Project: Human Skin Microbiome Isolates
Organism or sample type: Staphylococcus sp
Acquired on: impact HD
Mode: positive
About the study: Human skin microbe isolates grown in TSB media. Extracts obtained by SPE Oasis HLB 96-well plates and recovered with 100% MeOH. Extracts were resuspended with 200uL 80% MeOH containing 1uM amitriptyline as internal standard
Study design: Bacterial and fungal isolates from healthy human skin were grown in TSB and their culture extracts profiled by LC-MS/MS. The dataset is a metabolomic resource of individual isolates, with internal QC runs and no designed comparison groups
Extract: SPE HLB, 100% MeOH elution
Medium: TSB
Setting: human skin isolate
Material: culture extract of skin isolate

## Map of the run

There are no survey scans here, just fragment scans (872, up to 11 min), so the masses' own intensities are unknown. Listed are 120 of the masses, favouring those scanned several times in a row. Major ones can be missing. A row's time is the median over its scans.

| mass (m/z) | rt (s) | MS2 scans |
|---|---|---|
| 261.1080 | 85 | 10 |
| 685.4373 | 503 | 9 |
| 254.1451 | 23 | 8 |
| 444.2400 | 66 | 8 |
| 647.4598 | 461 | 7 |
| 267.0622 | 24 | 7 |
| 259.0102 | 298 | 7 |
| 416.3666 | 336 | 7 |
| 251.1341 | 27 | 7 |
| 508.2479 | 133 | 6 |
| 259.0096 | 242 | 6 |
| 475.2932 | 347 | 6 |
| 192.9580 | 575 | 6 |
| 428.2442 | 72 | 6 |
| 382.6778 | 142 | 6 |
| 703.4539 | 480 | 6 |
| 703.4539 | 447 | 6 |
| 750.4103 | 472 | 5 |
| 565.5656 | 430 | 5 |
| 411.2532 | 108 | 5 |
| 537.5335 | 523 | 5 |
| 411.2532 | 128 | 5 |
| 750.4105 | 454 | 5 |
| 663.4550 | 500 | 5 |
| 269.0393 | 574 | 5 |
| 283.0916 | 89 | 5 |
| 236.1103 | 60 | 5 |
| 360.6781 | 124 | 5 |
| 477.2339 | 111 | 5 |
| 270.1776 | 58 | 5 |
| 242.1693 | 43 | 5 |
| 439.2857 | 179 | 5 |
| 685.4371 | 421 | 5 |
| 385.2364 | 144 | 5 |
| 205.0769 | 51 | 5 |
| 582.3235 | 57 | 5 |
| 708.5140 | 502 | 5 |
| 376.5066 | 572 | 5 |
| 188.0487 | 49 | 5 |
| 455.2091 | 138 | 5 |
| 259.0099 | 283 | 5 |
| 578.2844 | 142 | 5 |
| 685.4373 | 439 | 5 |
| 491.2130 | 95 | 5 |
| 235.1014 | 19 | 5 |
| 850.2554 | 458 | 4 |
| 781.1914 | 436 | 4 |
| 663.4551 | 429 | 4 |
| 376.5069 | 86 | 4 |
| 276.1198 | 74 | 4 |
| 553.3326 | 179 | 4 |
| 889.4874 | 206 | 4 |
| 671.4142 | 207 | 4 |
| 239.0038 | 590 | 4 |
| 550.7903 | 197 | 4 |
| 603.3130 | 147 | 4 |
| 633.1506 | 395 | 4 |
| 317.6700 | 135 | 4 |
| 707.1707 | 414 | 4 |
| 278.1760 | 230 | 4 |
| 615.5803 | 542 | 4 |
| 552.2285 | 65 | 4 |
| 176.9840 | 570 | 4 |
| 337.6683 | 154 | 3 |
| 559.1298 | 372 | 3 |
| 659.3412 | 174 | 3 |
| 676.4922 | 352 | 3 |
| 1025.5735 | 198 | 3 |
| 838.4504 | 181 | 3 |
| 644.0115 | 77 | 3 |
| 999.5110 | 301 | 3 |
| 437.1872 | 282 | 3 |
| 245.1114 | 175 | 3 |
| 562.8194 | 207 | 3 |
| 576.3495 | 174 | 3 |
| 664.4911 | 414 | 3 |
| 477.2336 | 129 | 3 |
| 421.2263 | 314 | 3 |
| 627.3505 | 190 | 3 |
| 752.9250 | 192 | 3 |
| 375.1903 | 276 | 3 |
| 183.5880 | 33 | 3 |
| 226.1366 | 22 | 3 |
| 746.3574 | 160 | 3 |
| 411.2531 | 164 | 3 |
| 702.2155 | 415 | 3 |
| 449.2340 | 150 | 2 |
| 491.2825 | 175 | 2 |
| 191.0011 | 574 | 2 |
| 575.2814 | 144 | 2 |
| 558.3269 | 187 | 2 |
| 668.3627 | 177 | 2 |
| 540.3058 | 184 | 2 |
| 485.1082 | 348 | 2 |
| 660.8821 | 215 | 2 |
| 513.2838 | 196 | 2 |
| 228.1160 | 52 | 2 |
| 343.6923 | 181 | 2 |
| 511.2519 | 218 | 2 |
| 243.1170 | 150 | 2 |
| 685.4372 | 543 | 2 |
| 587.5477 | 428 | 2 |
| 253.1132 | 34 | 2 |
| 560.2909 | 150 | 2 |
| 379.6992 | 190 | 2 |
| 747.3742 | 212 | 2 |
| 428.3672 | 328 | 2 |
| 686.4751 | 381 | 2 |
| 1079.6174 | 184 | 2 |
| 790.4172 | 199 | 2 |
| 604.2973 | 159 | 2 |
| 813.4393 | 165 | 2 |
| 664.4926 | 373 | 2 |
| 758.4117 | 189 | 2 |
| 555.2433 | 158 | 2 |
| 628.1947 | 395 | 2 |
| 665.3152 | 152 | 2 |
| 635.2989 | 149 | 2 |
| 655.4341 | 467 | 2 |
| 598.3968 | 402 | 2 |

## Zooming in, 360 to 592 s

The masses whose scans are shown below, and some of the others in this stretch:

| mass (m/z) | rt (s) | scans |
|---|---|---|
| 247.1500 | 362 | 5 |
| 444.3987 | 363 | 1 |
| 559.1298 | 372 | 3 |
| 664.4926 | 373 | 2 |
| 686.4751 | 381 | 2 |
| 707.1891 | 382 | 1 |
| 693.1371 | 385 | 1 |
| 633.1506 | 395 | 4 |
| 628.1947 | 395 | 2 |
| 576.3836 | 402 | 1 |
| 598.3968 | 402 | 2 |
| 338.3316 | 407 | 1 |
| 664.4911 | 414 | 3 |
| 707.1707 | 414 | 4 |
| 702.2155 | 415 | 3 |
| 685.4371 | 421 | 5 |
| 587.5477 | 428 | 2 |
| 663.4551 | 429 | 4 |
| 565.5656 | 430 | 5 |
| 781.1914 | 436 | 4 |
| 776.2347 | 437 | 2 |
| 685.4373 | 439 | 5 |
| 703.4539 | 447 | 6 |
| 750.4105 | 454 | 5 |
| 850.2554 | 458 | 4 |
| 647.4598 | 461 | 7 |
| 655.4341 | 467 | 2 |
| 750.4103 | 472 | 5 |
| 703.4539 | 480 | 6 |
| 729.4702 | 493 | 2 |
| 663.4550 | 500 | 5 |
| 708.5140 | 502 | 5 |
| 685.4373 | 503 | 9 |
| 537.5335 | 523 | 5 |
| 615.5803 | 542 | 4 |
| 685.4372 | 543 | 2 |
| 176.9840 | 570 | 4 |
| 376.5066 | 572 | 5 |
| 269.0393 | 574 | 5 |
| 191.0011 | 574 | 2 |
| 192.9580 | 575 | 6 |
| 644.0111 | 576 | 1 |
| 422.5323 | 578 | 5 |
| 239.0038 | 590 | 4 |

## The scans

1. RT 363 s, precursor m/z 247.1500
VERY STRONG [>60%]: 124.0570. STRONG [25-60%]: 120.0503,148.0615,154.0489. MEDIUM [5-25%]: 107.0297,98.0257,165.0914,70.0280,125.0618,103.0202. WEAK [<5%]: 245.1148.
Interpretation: Not annotated.

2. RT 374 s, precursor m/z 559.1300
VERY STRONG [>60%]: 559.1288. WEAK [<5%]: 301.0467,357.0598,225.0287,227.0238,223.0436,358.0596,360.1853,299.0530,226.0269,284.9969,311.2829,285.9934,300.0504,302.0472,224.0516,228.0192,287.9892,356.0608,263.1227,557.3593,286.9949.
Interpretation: Ion formula probably C26H25ClN6NaO3S+. A better scan would help confirm this.
Candidates for C26H25ClN6O3S [M+Na]+, with the chance of each:
- 8% N#CCCN(C1CCCC1)S(=O)(=O)c1ccc(Nc2ncc3c(n2)-c2ccc(Cl)cc2NC(=O)C3)cc1
- 3% [C-]#[N+]CCN(C1CCCC1)S(=O)(=O)c1ccc(Nc2ncc3c(n2)-c2ccc(Cl)cc2NC(=O)C3)cc1
- 89% none of these

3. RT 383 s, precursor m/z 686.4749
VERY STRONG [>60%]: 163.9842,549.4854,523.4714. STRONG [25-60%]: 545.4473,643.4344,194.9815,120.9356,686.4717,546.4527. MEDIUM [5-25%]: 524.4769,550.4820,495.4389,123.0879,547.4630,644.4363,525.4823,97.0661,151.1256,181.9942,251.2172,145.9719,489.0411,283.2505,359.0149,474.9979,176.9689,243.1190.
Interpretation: Probably PE 30:0, C35H70NO8P, as [M+Na]+. This ion alone may not settle the call.

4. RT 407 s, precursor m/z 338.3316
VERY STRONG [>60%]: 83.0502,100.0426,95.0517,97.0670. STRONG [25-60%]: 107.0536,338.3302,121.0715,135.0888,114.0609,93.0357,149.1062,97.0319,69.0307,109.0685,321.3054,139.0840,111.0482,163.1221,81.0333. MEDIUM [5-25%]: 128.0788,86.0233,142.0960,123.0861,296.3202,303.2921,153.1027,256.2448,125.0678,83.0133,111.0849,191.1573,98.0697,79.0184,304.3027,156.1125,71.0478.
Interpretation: Mass differences fit NH3 to 321.3054, C2H2O to 296.3202. Fragments with one fitting formula: 86.0233 C3H4NO2+, 83.0133 C4H3O2+, 81.0333 C5H5O+, 79.0184 C5H3O+.

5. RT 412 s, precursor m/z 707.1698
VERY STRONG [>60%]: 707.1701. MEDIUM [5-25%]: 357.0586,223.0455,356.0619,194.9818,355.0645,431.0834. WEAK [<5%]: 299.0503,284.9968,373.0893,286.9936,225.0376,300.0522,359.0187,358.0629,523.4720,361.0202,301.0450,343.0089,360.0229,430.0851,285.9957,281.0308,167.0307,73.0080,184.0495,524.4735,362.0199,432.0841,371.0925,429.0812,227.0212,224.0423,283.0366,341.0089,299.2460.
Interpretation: Ranked ion formulas (unconfirmed): C30H35N4O12S2+ 0.10.

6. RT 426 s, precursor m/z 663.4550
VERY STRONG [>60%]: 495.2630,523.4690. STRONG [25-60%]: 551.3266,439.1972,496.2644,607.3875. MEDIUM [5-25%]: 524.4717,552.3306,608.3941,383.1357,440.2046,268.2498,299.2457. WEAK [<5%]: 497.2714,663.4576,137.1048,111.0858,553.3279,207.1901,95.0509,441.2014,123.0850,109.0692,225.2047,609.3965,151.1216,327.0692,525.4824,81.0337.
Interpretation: The ion is C42H64O4P+. A better scan would help confirm this. Some main peaks are unassigned, so the spectrum may be mixed.

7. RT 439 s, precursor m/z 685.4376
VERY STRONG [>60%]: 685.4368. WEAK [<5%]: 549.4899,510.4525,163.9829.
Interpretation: Ion formula probably C37H67O7P2+. A better scan would help confirm this.

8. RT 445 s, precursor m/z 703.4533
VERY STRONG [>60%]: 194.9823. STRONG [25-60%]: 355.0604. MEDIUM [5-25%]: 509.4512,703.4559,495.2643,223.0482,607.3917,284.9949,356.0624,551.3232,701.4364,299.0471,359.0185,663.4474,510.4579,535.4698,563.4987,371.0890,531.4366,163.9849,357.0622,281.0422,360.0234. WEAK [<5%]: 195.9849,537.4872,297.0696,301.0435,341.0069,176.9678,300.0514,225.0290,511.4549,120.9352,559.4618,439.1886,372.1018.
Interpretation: Ion formula probably C35H69NaO10P+. This ion alone may not settle the call.

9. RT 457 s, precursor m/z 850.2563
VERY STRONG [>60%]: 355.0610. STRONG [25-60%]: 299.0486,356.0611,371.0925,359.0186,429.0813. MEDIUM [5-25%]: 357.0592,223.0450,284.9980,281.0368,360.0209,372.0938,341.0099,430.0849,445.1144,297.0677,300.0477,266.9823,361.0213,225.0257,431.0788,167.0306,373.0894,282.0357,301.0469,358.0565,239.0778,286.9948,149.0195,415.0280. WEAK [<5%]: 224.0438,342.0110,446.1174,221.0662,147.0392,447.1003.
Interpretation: Ion formula probably C42H44NO18+. This ion alone may not settle the call.

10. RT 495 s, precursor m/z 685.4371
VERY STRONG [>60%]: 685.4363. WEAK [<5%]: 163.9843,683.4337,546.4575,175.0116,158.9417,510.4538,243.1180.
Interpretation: The ion is C42H63NaO4P+. This ion alone may not settle the call.

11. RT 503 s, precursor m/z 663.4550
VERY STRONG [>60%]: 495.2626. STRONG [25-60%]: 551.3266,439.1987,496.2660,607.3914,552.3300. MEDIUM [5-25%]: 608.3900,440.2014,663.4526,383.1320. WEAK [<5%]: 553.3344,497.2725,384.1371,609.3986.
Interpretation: [M+H]+, C42H63O4P, CC(C)(C)c1ccc(OP(=O)(Oc2ccc(C(C)(C)C)cc2C(C)(C)C)Oc2ccc(C(C)(C)C)cc2C(C)(C)C)c(C(C)(C)C)c1, Tris(2,4-di-tert-butylphenyl)phosphate [level 2]. (Organic phosphoric acids and derivatives)

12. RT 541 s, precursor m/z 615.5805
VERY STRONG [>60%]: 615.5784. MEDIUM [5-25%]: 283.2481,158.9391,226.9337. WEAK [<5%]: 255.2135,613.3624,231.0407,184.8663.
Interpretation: Likely inorganic or metal-containing ion. A better scan would help confirm this.

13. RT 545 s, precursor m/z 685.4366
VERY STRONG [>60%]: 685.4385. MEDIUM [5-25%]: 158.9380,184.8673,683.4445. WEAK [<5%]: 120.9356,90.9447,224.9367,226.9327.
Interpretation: Ion formula probably C42H63NaO4P+. This ion alone may not settle the call.

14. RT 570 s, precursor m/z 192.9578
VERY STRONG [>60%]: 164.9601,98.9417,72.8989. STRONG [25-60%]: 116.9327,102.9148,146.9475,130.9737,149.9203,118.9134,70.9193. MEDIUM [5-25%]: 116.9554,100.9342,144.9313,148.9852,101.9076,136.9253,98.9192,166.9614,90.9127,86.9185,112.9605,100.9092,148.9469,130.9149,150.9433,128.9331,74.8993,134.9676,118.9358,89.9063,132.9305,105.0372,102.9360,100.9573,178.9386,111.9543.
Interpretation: Likely inorganic or metal-containing ion.

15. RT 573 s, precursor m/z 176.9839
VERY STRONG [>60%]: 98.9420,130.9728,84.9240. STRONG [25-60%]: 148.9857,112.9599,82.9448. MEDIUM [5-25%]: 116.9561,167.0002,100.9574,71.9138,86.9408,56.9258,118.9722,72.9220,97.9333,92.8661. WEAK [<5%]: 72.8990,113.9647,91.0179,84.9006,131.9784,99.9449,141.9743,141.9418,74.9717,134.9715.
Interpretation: Likely inorganic or metal-containing ion.

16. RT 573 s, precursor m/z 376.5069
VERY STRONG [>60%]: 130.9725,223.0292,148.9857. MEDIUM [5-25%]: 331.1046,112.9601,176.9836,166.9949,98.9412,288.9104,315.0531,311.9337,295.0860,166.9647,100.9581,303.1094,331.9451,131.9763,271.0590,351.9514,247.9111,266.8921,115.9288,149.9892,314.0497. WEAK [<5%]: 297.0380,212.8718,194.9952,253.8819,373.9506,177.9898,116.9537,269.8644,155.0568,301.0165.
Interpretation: Likely inorganic or metal-containing ion. A better scan would help confirm this.

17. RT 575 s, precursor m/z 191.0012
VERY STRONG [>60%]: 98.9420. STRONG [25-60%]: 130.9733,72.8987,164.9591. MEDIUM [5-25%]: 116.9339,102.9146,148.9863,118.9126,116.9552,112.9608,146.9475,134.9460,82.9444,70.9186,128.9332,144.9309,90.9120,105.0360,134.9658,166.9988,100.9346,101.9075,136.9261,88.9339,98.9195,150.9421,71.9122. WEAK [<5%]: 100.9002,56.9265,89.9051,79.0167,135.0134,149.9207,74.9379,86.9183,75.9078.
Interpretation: Likely inorganic or metal-containing ion.

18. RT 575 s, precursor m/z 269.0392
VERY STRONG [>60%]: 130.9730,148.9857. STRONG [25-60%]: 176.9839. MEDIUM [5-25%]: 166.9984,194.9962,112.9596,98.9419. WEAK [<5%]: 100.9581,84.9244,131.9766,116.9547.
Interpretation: Likely inorganic or metal-containing ion.

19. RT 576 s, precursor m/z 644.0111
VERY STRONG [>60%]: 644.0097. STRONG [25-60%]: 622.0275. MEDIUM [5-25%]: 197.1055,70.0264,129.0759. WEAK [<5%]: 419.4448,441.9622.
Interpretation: Likely inorganic or metal-containing ion. A better scan would help confirm this.

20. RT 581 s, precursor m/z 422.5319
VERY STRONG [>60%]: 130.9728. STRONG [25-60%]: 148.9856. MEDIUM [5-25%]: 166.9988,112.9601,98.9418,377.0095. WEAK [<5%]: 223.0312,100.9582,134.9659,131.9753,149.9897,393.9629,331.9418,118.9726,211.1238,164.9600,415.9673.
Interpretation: Likely inorganic or metal-containing ion.

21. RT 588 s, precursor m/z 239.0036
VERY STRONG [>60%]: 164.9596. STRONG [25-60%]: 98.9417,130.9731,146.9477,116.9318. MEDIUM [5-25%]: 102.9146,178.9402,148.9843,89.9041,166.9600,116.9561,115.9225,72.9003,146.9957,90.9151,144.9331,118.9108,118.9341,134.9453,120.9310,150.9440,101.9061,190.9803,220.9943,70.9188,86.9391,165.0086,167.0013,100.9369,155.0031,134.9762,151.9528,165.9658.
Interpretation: Likely inorganic or metal-containing ion.

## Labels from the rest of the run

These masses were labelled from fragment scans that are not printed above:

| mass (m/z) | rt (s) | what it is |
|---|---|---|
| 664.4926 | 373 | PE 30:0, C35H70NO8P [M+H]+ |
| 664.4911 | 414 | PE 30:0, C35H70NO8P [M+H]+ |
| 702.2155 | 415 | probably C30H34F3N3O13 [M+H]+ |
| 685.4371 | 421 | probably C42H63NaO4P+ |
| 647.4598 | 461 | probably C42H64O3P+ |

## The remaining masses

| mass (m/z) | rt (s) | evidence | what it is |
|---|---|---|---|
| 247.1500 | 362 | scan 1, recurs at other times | unlabelled (perhaps background, or a peak's tail) |
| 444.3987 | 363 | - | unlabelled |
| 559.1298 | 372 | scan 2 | tentatively C26H25ClN6NaO3S+ |
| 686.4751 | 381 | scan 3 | likely PE 30:0, C35H70NO8P [M+Na]+ |
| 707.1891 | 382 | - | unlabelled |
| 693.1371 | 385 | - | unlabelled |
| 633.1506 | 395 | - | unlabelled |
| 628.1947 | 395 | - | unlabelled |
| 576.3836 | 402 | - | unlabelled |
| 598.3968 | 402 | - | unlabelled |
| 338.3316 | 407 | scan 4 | unlabelled |
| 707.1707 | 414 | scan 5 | unlabelled |
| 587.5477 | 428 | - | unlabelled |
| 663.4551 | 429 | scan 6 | probably C42H64O4P+ (the spectrum may be mixed) |
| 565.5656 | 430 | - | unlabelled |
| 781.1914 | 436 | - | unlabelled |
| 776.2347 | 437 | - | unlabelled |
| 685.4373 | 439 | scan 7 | tentatively C37H67O7P2+ |
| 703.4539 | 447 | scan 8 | tentatively C35H69NaO10P+ |
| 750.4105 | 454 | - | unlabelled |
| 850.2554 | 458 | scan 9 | tentatively C42H44NO18+ |
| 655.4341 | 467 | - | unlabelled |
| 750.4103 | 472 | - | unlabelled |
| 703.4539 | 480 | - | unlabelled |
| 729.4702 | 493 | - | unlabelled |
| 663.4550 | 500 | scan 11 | putatively Tris(2,4-di-tert-butylphenyl)phosphate, C42H63O4P [M+H]+, usually a lab contaminant |
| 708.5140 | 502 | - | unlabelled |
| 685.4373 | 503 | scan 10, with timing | probably [M+Na]+ of the molecule that gives 663.4550 (putatively Tris(2,4-di-tert-butylphenyl)phosphate), usually a lab contaminant |
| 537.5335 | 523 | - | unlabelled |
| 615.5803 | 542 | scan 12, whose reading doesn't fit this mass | unlabelled |
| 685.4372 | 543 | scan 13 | tentatively C42H63NaO4P+ |
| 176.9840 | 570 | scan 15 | probably an inorganic or metal-containing ion |
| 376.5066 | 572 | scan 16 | probably an inorganic or metal-containing ion |
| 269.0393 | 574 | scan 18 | probably an inorganic or metal-containing ion |
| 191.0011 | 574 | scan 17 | probably an inorganic or metal-containing ion |
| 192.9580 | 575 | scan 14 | probably an inorganic or metal-containing ion |
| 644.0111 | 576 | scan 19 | probably an inorganic or metal-containing ion |
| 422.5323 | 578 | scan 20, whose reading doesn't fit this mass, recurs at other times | unlabelled (perhaps background, or a peak's tail) |
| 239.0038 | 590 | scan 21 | probably an inorganic or metal-containing ion |

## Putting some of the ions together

- At 500 s, 2 masses probably come from one molecule, putatively Tris(2,4-di-tert-butylphenyl)phosphate (C42H63O4P), usually a lab contaminant: 663.4550 [M+H]+ and 685.4373 [M+Na]+.